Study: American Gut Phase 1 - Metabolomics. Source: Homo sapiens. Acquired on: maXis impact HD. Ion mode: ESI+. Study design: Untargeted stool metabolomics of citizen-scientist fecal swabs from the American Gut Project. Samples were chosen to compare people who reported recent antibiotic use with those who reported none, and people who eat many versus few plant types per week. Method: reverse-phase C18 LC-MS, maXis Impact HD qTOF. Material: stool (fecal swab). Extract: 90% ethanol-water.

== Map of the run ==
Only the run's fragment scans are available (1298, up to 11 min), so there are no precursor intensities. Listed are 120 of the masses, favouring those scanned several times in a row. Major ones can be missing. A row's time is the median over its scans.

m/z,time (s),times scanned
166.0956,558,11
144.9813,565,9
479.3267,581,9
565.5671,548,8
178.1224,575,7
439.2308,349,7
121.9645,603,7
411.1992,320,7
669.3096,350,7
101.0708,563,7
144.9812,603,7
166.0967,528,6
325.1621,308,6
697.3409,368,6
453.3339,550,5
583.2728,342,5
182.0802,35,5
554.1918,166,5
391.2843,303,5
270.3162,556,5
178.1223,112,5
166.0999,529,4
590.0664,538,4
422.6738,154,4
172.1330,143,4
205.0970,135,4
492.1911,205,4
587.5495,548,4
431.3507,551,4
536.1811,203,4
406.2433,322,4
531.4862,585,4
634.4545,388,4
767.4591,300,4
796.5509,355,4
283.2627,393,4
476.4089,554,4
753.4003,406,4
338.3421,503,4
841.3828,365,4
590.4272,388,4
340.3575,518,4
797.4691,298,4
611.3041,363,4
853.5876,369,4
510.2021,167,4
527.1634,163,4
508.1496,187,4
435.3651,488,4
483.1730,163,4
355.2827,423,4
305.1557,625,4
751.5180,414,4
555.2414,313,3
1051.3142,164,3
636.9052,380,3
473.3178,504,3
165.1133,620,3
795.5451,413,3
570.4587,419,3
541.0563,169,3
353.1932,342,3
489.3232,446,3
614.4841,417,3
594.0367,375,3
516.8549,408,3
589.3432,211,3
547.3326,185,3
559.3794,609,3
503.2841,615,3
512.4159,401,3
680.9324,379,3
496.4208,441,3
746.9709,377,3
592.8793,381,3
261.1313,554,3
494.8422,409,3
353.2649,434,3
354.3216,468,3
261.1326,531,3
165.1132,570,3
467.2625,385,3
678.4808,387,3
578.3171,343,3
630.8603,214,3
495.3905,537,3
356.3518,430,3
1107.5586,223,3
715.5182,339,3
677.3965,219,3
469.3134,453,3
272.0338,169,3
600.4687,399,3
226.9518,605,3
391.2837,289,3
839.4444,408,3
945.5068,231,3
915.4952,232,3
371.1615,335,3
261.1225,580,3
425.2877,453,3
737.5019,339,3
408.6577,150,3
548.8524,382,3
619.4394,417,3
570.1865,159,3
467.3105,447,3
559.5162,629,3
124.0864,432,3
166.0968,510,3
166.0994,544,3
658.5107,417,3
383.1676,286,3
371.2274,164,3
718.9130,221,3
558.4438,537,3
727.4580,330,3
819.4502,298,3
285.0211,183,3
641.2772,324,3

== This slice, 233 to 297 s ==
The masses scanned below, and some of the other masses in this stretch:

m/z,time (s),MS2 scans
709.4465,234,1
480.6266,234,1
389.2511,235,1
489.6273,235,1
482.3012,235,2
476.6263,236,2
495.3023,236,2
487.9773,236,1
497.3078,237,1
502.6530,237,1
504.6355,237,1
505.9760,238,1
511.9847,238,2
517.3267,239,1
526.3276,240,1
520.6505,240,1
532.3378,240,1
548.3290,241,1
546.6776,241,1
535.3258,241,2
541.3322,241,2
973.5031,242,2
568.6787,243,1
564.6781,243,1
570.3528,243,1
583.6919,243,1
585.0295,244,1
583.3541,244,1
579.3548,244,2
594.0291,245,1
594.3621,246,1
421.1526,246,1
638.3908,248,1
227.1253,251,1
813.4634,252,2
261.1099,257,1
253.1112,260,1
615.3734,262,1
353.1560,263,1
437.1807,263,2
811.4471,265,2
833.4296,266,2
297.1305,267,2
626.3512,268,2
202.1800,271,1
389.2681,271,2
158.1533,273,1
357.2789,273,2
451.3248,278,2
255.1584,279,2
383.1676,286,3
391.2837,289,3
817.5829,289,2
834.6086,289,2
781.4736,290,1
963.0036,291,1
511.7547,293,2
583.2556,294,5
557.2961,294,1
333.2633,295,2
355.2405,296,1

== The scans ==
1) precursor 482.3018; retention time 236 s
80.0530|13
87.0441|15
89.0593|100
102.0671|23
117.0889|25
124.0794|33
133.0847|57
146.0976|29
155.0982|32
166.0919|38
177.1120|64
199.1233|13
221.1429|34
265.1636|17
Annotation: By mass alone: 89.0593 C4H9O2+, 87.0441 C4H7O2+. Commonly read as 89.0593 (polyethylene glycol unit), though other structures fit.

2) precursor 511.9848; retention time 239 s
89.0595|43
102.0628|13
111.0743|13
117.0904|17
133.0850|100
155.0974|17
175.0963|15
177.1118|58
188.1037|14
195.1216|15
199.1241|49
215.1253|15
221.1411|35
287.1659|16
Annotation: By mass alone: 89.0595 C4H9O2+. Commonly read as 89.0595 (polyethylene glycol unit), though other structures fit.

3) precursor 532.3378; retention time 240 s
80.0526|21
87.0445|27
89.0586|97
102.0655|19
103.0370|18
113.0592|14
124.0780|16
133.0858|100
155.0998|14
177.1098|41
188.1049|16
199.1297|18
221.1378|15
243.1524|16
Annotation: By mass alone: 102.0655 C3H8N3O+, 89.0586 C4H9O2+, 87.0445 C4H7O2+. Commonly read as 89.0586 (polyethylene glycol unit), though other structures fit.

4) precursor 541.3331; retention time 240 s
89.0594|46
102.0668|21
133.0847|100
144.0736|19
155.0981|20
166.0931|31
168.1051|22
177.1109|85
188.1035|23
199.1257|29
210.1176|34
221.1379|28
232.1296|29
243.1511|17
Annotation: Tentative composition C27H50NaO9+. This spectrum alone may not be enough to confirm it.
Peak assignments: m/z 221.1379 C10H21O5+; m/z 177.1109 C8H17O4+; m/z 133.0847 C6H13O3+; m/z 89.0594 C4H9O2+
Possible structures for C27H50O9 [M+Na]+ (probability): 9% CCCCCCCCC(CC(=O)O)OC(=O)CC(CCCCCCC)OC1OC(C)C(O)C(O)C1O (in silico); 3% CCCCCCCC(CC(=O)OC)OC(=O)CC(CCCCCCC)OC1OC(C)C(O)C(O)C1O (in silico); 88% other

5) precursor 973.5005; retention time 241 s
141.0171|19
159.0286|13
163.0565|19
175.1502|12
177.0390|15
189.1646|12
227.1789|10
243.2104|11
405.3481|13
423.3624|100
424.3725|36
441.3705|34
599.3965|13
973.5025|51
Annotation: Ion C48H77O20+, likely [M+H]+ of C48H76O20; structure open.
Peak assignments: m/z 441.3705 C30H49O2+; m/z 423.3624 C30H47O+; m/z 243.2104 C18H27+; m/z 227.1789 C17H23+; m/z 189.1646 C14H21+; m/z 177.0390 C6H9O6+; m/z 159.0286 C6H7O5+; m/z 141.0171 C6H5O4+

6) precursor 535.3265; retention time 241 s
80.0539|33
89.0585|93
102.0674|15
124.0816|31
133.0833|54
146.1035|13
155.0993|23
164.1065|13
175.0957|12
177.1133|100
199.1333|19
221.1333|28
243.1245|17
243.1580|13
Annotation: Tentative composition C30H47O8+. A better scan would help confirm this.

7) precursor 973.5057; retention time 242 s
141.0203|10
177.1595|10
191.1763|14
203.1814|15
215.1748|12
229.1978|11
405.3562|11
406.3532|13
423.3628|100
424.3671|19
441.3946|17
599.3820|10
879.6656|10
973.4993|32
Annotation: Composition C48H77O20+; not identified further. A better scan would help confirm this.
Peak assignments: m/z 973.4993 precursor; m/z 441.3946 C27H53O4+; m/z 423.3628 C30H47O+; m/z 405.3562 C23H49O5+

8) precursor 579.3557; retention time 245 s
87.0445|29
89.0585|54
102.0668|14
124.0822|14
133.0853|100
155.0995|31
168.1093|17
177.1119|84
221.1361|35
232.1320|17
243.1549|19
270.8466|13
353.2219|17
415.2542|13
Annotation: Tentative composition C32H51O9+. A better scan would help confirm this.

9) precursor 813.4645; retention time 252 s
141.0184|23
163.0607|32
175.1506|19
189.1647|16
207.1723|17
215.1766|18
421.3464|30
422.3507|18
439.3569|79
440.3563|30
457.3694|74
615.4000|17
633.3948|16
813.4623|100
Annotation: By mass alone: 141.0184 C6H5O4+.

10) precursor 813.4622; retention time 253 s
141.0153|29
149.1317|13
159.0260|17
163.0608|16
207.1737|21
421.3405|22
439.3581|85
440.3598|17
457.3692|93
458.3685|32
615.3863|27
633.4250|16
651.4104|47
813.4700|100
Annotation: Mass differences fit C6H10O5 to 651.4104. By mass alone: 149.1317 C11H17+.

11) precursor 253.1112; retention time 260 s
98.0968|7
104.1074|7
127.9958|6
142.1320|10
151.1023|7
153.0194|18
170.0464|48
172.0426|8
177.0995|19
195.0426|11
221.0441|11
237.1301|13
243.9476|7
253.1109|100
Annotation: By mass alone: 98.0968 C6H12N+.

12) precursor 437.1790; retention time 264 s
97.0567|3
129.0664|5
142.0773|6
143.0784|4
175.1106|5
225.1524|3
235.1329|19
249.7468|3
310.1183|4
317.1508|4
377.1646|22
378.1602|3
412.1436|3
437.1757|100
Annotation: Composition C20H30NaO9+; not identified further. A better scan would help confirm this.

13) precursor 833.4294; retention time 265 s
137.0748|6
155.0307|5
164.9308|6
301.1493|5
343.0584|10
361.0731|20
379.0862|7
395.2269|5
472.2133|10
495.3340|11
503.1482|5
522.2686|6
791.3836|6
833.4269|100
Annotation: Composition C42H66NaO15+; not identified further.
Peak assignments: m/z 833.4269 precursor; m/z 791.3836 C39H60NaO15+ (loss of C3H6); m/z 522.2686 C24H42O12+•; m/z 503.1482 C23H28NaO11+; m/z 395.2269 C18H35O9+; m/z 361.0731 C12H18NaO11+; m/z 301.1493 C11H25O9+; m/z 155.0307 C5H8NaO4+

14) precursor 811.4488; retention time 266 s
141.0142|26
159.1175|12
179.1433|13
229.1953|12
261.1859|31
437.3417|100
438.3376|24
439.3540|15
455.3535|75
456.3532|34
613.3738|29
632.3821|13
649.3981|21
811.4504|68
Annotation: Tentative composition C42H67O15+.
Peak assignments: m/z 811.4504 precursor; m/z 613.3738 C36H53O8+ (loss of C6H14O7); m/z 455.3535 C30H47O3+; m/z 439.3540 C30H47O2+; m/z 437.3417 C30H45O2+; m/z 261.1859 C17H25O2+; m/z 229.1953 C17H25+; m/z 179.1433 C12H19O+; m/z 159.1175 C12H15+
Possible structures for C42H66O15 [M+H]+ (probability): 14% Cynarasaponin C, CC1CCC2(C(=O)OC3OC(CO)C(O)C(O)C3O)CCC3(C)C(=CCC4C5(C)CCC(OC6OC(C(=O)O)C(O)C(O)C6O)C(C)(CO)C5CCC43C)C2C1C; 6% Spinasaponin B, CC1(C)CCC2(C(=O)O)CCC3(C)C(=CCC4C5(C)CCC(OC6OC(C(=O)O)C(O)C(OC7OC(CO)C(O)C(O)C7O)C6O)C(C)(CO)C5CCC43C)C2C1; 4% CC1(C)CCC2(C(=O)OC3OC(CO)C(O)C(OC4OC(C(=O)O)C(O)C(O)C4O)C3O)CCC3(C)C(=CCC4C5(C)CCC(O)C(C)(CO)C5CCC43C)C2C1; 76% other

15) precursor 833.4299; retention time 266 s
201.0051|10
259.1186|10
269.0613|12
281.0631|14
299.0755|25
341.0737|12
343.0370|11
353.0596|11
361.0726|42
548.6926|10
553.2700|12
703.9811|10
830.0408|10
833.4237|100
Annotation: Composition C42H66NaO15+; not identified further.

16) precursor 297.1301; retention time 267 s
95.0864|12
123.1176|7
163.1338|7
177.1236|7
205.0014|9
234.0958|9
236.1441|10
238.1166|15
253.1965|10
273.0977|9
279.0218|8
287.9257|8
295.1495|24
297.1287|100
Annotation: Composition C13H22NaO6+; not identified further. A better scan would help confirm this.

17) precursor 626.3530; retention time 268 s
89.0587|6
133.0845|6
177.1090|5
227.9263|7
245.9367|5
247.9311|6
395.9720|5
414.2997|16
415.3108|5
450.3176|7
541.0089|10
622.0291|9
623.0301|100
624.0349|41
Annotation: Tentative composition C32H52NO11+. A better scan would help confirm this. Some main peaks are unassigned, so the spectrum may be mixed.

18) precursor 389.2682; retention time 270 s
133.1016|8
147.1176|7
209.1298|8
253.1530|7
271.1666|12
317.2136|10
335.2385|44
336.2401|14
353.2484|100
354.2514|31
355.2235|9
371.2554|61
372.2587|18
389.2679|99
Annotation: Ion C24H37O4+, likely [M+H]+ of C24H36O4; structure open. Class: Steroids and steroid derivatives. A better scan would help confirm this.
Peak assignments: m/z 389.2679 precursor; m/z 371.2554 C24H35O3+ (loss of H2O); m/z 353.2484 C24H33O2+ (loss of 2 H2O); m/z 133.1016 C10H13+
Possible structures (probability): 16% 3,12-Diketocholanic acid, CC(CCC(=O)O)C1CCC2C3CCC4CC(=O)CCC4(C)C3CC(=O)C12C as [M+H]+; 10% 7-Ketodeoxycholic acid, CC(CCC(=O)O)C1CCC2C3C(=O)CC4CC(O)CCC4(C)C3CC(O)C12C as [M+H-H2O]+; 4% 7alpha-hydroxy-3-oxochol-4-en-24-oate, CC(CCC(=O)O)C1CCC2C3C(O)CC4=CC(=O)CCC4(C)C3CCC12C as [M+H]+; 70% other

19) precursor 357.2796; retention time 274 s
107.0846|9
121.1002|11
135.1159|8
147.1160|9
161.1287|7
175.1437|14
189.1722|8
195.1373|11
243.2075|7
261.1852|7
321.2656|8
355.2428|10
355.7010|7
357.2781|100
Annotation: Tentative composition C24H37O2+.

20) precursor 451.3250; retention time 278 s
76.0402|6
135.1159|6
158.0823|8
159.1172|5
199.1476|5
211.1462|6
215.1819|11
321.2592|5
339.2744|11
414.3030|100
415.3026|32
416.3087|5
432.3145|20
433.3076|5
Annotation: Tentative composition C26H44NO5+. What was isolated is the M+1 isotope of that ion.

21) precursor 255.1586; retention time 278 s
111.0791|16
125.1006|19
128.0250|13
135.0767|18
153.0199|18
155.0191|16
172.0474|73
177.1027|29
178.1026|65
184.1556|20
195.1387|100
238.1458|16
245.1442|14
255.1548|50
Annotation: Composition C14H23O4+; not identified further. A better scan would help confirm this.

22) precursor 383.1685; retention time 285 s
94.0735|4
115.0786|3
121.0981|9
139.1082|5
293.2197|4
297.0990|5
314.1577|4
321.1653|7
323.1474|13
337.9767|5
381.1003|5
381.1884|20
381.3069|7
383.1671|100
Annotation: Tentative composition C17H28NaO8+. A better scan would help confirm this.

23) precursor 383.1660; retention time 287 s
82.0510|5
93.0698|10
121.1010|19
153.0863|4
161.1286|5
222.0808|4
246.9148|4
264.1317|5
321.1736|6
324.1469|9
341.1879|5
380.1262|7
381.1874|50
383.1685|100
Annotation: Tentative composition C17H28NaO8+. A better scan would help confirm this.

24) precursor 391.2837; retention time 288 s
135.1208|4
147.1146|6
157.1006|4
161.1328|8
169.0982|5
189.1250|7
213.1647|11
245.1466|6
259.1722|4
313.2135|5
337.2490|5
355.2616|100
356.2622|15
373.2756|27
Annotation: Ion C24H39O4+, likely [M+H]+ of C24H38O4; structure open. A better scan would help confirm this.
Peak assignments: m/z 355.2616 C24H35O2+ (loss of 2 H2O); m/z 213.1647 C16H21+ (loss of C8H18O4); m/z 161.1328 C12H17+; m/z 157.1006 C12H13+

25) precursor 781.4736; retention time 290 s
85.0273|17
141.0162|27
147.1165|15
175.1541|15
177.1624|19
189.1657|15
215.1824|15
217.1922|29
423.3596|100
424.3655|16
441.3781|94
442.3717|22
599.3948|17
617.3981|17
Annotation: Composition C42H69O13+; not identified further.

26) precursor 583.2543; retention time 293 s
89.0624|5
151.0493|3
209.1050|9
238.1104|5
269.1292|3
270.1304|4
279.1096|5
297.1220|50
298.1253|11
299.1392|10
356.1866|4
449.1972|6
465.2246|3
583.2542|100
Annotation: Ion C33H35N4O6+, likely [M+H]+ of C33H34N4O6; structure open.
Peak assignments: m/z 583.2542 precursor; m/z 356.1866 C21H26NO4+; m/z 299.1392 C17H19N2O3+; m/z 297.1220 C17H17N2O3+; m/z 269.1292 C16H17N2O2+; m/z 238.1104 C15H14N2O+•; m/z 209.1050 C11H15NO3+•; m/z 151.0493 C7H7N2O2+
Possible structures for C33H34N4O6 [M+H]+ (probability): 14% C=CC1=C(C)C(=O)NC1=Cc1[nH]c(Cc2[nH]c3c(c2CCC(=O)O)C(C)C2=C(C=C)C(=O)NC2=C3)c(CCC(=O)O)c1C; 3% COc1cn2c(c(Cc3c4n(cc(OC)c3=O)-c3c(ccnc3CC(C)C)C4O)c1=O)C(=O)c1ccnc(CC(C)C)c1-2 (in silico); 83% other

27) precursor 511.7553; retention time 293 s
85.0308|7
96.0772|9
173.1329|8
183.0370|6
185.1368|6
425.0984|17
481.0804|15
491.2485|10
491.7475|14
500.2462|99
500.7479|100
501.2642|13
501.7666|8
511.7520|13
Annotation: Mass differences fit HF to 491.7475. By mass alone: 173.1329 C13H17+.

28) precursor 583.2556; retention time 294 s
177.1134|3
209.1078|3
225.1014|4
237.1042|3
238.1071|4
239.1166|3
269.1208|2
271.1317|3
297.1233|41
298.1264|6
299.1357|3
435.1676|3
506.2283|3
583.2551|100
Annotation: Ion C33H35N4O6+, likely [M+H]+ of C33H34N4O6; structure open.
Peak assignments: m/z 583.2551 precursor; m/z 506.2283 C28H32N3O6+ (loss of C5H3N); m/z 297.1233 C17H17N2O3+; m/z 271.1317 C17H19O3+; m/z 239.1166 C15H15N2O+; m/z 238.1071 C12H16NO4+; m/z 225.1014 C14H13N2O+; m/z 209.1078 C14H13N2+

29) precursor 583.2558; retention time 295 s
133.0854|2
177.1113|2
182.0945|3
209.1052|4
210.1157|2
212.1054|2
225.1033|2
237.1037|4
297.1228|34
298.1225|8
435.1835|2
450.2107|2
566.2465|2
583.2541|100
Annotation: Ion C33H35N4O6+, likely [M+H]+ of C33H34N4O6; structure open.
Peak assignments: m/z 583.2541 precursor; m/z 435.1835 C32H23N2+; m/z 298.1225 C21H16NO+; m/z 297.1228 C17H17N2O3+; m/z 209.1052 C11H15NO3+•

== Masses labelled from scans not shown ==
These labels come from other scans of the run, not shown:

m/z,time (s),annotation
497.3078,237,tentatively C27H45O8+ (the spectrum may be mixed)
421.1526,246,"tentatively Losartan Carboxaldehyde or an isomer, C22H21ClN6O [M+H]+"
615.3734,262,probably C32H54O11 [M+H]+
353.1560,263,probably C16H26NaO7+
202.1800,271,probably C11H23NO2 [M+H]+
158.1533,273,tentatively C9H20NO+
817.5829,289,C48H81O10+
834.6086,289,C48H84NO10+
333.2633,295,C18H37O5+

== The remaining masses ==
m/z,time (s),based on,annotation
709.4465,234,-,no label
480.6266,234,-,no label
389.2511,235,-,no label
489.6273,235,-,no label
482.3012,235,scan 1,no label
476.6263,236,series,"probably a PEG-type polymer or detergent, one of a series with steps of C2H4O"
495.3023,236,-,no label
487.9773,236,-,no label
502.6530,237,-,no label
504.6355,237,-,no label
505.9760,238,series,"probably a PEG-type polymer or detergent, one of a series with steps of C2H4O"
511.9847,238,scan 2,no label
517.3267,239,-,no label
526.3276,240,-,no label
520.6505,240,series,"probably a PEG-type polymer or detergent, one of a series with steps of C2H4O"
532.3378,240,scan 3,no label
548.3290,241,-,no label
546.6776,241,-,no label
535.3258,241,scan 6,"tentatively C30H47O8+, in a PEG-type series, so probably a contaminant"
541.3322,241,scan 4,tentatively C27H50NaO9+
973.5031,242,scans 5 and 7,probably C48H76O20 [M+H]+
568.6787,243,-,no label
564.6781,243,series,"probably a PEG-type polymer or detergent, one of a series with steps of C2H4O"
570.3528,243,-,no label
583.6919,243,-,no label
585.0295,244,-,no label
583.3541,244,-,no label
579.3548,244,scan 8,"tentatively C32H51O9+, in a PEG-type series, so probably a contaminant"
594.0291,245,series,"probably a PEG-type polymer or detergent, one of a series with steps of C2H4O"
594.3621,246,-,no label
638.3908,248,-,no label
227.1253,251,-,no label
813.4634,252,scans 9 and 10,no label
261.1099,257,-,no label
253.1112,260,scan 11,no label
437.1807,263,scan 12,probably C20H30NaO9+
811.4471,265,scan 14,tentatively C42H67O15+
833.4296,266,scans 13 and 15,C42H66NaO15+
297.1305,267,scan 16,probably C13H22NaO6+
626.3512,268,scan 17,tentatively C32H52NO11+ (the spectrum may be mixed)
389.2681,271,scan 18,probably C24H36O4 [M+H]+
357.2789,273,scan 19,tentatively C24H37O2+
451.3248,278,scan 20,perhaps an isotope peak of C26H44NO5+
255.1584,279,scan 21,probably C14H23O4+
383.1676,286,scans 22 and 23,tentatively C17H28NaO8+
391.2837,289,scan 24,probably C24H38O4 [M+H]+
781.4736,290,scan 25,probably C42H69O13+
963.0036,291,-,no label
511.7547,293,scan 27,no label
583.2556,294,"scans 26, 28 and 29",probably C33H34N4O6 [M+H]+
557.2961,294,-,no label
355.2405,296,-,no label